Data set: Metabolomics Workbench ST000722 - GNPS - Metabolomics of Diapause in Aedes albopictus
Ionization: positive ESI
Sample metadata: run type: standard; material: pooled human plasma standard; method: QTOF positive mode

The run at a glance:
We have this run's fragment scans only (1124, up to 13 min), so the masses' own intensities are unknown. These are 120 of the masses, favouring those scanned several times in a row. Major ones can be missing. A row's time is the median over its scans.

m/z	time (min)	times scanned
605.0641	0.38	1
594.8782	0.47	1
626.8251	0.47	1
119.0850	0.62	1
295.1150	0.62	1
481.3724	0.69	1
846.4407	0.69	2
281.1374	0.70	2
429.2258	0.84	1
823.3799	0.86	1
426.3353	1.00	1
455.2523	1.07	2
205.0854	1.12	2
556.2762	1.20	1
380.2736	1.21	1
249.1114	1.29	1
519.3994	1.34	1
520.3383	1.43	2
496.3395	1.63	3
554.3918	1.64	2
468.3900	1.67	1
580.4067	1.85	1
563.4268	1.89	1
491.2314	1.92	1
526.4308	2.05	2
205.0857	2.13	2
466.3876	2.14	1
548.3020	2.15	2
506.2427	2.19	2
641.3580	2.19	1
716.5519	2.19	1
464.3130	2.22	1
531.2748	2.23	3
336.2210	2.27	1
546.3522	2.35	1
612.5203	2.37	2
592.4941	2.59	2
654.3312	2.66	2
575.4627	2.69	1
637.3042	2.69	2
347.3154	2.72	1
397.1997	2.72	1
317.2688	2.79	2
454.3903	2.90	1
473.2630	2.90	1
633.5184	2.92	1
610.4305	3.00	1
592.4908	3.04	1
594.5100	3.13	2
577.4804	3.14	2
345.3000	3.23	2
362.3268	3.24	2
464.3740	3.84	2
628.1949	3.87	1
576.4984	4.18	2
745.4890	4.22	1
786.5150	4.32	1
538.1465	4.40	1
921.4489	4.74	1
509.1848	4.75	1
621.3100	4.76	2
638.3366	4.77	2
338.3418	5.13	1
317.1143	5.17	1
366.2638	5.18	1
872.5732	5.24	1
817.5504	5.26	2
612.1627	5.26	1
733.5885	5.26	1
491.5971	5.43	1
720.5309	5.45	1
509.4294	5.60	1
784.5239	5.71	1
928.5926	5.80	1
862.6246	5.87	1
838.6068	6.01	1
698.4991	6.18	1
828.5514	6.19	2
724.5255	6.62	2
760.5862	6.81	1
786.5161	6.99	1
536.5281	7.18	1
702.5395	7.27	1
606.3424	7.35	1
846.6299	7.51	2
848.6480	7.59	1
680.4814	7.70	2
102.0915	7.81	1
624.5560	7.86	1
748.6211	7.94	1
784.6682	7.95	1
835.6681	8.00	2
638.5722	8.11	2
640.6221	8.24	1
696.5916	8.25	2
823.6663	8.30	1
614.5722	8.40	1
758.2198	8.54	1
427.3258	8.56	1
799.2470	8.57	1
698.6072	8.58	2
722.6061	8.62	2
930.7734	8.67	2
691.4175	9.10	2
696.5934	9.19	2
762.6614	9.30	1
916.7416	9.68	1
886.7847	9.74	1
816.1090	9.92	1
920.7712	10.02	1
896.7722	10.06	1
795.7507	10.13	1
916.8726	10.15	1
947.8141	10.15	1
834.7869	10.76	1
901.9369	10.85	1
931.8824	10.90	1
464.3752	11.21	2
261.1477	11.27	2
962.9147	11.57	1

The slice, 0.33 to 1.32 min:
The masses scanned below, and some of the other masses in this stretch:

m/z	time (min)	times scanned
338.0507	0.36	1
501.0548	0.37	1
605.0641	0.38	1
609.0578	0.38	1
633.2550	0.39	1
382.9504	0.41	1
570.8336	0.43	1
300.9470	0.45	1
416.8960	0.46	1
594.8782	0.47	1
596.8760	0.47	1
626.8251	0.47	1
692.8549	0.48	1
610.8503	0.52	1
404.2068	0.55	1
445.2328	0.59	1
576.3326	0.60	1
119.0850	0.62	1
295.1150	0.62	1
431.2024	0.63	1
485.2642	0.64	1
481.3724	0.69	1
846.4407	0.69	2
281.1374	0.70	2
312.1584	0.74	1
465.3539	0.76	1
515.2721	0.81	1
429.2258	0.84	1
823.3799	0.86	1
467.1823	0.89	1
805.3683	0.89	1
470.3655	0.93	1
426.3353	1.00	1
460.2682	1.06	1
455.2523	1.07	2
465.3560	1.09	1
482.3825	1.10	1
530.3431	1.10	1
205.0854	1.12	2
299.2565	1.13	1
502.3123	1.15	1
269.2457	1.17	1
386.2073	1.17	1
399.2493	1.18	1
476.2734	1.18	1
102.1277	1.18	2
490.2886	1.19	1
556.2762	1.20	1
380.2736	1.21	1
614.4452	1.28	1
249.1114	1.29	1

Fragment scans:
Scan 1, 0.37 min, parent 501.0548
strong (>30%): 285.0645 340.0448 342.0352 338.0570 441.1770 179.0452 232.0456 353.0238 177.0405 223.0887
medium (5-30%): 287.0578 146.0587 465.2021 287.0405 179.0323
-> Not annotated.

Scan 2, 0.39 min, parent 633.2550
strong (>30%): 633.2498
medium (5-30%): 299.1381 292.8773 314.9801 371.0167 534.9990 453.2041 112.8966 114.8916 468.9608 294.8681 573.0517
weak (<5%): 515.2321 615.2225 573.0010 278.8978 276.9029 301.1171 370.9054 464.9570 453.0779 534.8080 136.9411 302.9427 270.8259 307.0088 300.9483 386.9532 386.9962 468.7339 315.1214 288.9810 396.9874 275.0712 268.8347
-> Tentative composition C33H37N4O9+. This spectrum alone may not be enough to confirm it.

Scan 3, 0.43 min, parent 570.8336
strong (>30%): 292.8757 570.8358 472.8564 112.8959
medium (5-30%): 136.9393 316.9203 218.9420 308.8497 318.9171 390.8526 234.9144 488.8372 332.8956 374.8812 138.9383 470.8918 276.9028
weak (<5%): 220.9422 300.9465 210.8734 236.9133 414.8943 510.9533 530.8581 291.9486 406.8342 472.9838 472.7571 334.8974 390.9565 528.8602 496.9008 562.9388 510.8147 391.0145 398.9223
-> Reads as inorganic or metal-containing ion.

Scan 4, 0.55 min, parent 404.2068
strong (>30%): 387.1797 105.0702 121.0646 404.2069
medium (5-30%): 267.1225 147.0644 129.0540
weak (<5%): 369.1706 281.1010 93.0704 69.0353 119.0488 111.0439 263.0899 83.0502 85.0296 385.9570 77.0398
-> C22H30NO6+; most likely C22H26O6 as [M+NH4]+. No structure assigned.
Annotated peaks: 93.0704 = C7H9+; 105.0702 = C8H9+; 121.0646 = C8H9O+; 129.0540 = C6H9O3+; 147.0644 = C6H11O4+; 267.1225 = C14H19O5+; 281.1010 = C14H17O6+; 369.1706 = C22H25O5+ (loss of H2O + NH3); 387.1797 = C22H27O6+ (loss of NH3); 404.2069 = precursor
Possible structures for C22H26O6 [M+NH4]+ (probability): Cc1ccc(C2OC3COC(c4ccc(C)cc4)OC3C(C(O)CO)O2)cc1 (47%); Cc1cccc(C2OC3COC(c4cccc(C)c4)OC3C(C(O)CO)O2)c1 (6%); Cc1ccccc1C1OC2COC(c3ccccc3C)OC2C(C(O)CO)O1 (5%); Cc1ccc(C2OCC(C3OC(c4ccc(C)cc4)OC3C(O)CO)O2)cc1 (4%); not listed (38%)

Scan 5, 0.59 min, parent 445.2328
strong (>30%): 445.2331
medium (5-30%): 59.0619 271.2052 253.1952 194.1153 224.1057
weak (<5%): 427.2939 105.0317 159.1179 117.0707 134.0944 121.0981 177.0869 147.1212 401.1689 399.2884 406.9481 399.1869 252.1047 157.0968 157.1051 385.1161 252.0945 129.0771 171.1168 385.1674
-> The ion is C24H33N2O6+. Another ion of the same compound would help confirm this.
Annotated peaks: 117.0707 = C9H9+; 121.0981 = C4H13N2O2+; 157.0968 = C7H13N2O2+; 177.0869 = C6H13N2O4+; 224.1057 = C15H14NO+; 253.1952 = C19H25+; 271.2052 = C19H27O+; 401.1689 = C21H25N2O6+ (loss of C3H8); 445.2331 = precursor

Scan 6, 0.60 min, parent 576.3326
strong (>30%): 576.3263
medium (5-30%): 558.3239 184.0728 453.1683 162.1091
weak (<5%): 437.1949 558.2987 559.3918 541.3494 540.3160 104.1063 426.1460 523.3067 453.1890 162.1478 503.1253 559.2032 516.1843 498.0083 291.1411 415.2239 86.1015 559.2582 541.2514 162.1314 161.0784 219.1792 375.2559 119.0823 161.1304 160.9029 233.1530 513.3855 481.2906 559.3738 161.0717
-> Neutral losses: H2O to 558.3239. Fragments with one fitting formula: 162.1478 C8H20NO2+, 104.1063 C5H14NO+. Often a marker: 104.1063 (choline); isomers are possible.

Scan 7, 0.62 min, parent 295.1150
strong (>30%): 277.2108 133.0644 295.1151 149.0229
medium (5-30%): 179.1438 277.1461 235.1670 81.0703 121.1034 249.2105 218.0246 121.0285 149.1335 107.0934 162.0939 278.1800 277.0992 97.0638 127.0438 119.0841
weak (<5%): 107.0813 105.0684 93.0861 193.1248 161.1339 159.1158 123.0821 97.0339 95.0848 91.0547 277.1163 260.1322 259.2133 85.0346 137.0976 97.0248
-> Tentative composition C10H19N2O8+. This spectrum alone may not be enough to confirm it.

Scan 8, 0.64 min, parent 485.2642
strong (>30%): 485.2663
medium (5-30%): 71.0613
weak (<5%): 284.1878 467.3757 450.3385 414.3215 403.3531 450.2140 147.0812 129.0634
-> Fragments with one fitting formula: 71.0613 C3H7N2+. Formula candidates: C27H37N2O6+, score 0.11.

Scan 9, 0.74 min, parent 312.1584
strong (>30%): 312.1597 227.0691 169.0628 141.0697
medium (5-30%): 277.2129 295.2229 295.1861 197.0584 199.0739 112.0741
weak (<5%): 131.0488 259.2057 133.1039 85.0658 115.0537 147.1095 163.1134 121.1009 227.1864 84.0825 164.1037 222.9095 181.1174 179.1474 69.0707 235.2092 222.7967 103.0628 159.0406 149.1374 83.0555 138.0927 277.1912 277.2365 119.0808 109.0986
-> Fragments with one fitting formula: 141.0697 C11H9+, 115.0537 C9H7+, 85.0658 C5H9O+.

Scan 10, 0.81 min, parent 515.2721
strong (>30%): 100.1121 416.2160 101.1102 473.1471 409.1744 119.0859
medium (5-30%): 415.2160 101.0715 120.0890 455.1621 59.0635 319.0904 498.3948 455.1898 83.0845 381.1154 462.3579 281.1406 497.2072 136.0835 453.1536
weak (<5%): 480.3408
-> Fragments with one fitting formula: 119.0859 C9H11+, 101.0715 C4H9N2O+, 100.1121 C6H14N+, 83.0845 C6H11+.

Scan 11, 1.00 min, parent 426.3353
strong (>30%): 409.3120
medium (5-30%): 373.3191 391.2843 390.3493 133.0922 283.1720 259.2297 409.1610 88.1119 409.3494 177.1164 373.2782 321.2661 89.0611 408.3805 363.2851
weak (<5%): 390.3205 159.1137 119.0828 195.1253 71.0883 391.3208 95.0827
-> Formula candidates: C28H44NO2+, score 0.74. If C28H44NO2+: fragment formulas: 409.3120 C28H41O2+, 88.1119 C5H14N+.

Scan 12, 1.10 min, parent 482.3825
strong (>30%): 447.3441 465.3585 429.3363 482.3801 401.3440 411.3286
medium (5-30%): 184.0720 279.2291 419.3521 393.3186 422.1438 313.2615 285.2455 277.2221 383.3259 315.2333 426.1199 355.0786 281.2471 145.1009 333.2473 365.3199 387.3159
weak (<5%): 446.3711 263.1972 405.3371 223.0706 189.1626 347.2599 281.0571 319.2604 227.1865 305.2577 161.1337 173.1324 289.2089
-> C28H52NO5+; most likely C28H48O5 as [M+NH4]+. No structure assigned.
Annotated peaks: 145.1009 = C11H13+; 189.1626 = C14H21+; 281.2471 = C18H33O2+; 365.3199 = C27H41+; 405.3371 = C26H45O3+ (loss of C2H7NO2); 419.3521 = C27H47O3+ (loss of CH5NO2); 429.3363 = C28H45O3+ (loss of 2 H2O + NH3); 447.3441 = C28H47O4+ (loss of H2O + NH3); 465.3585 = C28H49O5+ (loss of NH3); 482.3801 = precursor

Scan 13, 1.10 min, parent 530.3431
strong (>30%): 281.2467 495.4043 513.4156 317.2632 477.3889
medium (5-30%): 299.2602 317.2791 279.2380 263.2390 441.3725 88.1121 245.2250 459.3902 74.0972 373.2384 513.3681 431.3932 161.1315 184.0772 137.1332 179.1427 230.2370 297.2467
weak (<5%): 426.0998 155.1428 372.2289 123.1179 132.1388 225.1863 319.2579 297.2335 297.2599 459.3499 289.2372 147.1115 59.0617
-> Fragments with one fitting formula: 137.1332 C10H17+, 88.1121 C5H14N+, 74.0972 C4H12N+.

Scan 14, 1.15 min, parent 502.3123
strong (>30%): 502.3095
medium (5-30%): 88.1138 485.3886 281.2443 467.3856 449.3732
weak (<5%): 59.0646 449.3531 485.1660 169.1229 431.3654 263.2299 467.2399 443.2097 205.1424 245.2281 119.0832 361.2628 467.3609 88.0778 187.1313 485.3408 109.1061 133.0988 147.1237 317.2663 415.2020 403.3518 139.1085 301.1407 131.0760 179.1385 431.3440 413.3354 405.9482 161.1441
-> Fragments with one fitting formula: 169.1229 C10H17O2+, 147.1237 C5H15N4O+.

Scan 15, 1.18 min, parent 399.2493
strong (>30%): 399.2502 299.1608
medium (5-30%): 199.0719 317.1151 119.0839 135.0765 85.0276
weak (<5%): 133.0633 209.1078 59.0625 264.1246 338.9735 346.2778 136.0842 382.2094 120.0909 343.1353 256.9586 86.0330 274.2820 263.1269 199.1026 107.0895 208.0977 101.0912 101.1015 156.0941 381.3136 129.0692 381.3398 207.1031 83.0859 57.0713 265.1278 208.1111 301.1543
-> Likely Tri(butoxyethyl)phosphate, CCCCOCCOP(=O)(OCCOCCCC)OCCOCCCC (C18H39O7P, [M+H]+). Class: Organic phosphoric acids and derivatives.
Annotated peaks: 83.0859 = C6H11+; 85.0276 = C4H5O2+; 129.0692 = C10H9+; 199.0719 = C6H16O5P+; 299.1608 = C12H28O6P+ (*OP(=O)(OCCOCCCC)OCCOCCCC); 301.1543 = C15H26O4P+; 399.2502 = precursor
Possible structures for C18H39O7P [M+H]+ (probability): Tri(butoxyethyl)phosphate, CCCCOCCOP(=O)(OCCOCCCC)OCCOCCCC (80%); not listed (20%)

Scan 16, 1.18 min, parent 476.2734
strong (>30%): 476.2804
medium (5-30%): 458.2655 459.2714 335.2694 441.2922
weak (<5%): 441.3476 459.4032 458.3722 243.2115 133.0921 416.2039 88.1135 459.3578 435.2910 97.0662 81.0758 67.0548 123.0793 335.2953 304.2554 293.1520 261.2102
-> Fragments with one fitting formula: 67.0548 C5H7+. Formula candidates: C25H38N3O6+, score 0.20.

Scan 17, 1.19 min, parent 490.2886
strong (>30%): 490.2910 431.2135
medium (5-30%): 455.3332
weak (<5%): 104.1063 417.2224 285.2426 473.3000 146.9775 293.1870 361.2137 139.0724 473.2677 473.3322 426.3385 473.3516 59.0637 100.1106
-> A weak lead: LPC 14:0, C22H46NO7P, [M+Na]+.
Annotated peaks: 104.1063 = C5H14NO+; 285.2426 = C17H33O3+; 431.2135 = C19H37NaO7P+ (loss of C3H9N); 490.2910 = precursor

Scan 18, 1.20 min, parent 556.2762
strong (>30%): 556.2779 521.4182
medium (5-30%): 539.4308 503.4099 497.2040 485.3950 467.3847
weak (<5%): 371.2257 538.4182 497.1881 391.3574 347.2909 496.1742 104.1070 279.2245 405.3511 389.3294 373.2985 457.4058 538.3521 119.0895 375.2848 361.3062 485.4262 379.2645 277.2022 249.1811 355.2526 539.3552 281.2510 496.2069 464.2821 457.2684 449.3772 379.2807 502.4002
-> Neutral losses: C3H9N to 497.2040. Fragments with one fitting formula: 104.1070 C5H14NO+.

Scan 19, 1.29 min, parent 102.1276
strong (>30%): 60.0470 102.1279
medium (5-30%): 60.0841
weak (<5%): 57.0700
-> Tentative composition C6H16N+. May be an in-source fragment.

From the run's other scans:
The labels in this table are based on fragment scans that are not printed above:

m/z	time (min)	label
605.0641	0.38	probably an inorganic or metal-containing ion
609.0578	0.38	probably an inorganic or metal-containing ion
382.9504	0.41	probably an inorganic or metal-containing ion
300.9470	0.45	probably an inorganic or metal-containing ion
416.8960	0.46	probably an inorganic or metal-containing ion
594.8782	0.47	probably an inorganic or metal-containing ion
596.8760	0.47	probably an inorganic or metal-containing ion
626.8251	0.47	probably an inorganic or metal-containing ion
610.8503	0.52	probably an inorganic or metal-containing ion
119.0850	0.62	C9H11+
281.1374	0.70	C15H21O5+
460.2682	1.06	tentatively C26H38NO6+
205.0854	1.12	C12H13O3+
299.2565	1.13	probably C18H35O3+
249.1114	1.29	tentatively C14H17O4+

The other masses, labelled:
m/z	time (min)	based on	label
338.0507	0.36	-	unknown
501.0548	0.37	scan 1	unknown
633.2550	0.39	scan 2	tentatively C33H37N4O9+
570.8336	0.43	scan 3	probably an inorganic or metal-containing ion
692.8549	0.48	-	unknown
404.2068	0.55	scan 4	probably C22H26O6 [M+NH4]+
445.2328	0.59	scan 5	probably C24H33N2O6+
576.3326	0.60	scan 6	unknown
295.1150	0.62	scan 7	tentatively C10H19N2O8+
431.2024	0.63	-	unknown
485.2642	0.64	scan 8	unknown
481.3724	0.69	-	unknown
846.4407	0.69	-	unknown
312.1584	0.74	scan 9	unknown
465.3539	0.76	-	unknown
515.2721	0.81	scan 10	unknown
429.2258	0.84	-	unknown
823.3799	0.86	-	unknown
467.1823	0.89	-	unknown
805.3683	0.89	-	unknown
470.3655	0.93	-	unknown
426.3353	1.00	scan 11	unknown
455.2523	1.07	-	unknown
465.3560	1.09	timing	probably [M+H]+ of the molecule that gives 482.3825 (C28H48O5)
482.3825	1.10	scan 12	probably C28H48O5 [M+NH4]+
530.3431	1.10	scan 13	unknown
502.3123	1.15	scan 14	unknown
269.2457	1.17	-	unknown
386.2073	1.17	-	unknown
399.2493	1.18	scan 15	likely Tri(butoxyethyl)phosphate, C18H39O7P [M+H]+, usually a lab contaminant
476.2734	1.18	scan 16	unknown
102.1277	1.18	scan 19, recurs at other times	tentatively C6H16N+ (perhaps background, or a peak's tail)
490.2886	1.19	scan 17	tentatively LPC 14:0, C22H46NO7P [M+Na]+
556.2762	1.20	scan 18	unknown
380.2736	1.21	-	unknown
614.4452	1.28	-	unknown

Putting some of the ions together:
- At 1.10 min, 2 masses probably come from one molecule, C28H48O5: 482.3825 [M+NH4]+ and 465.3560 [M+H]+.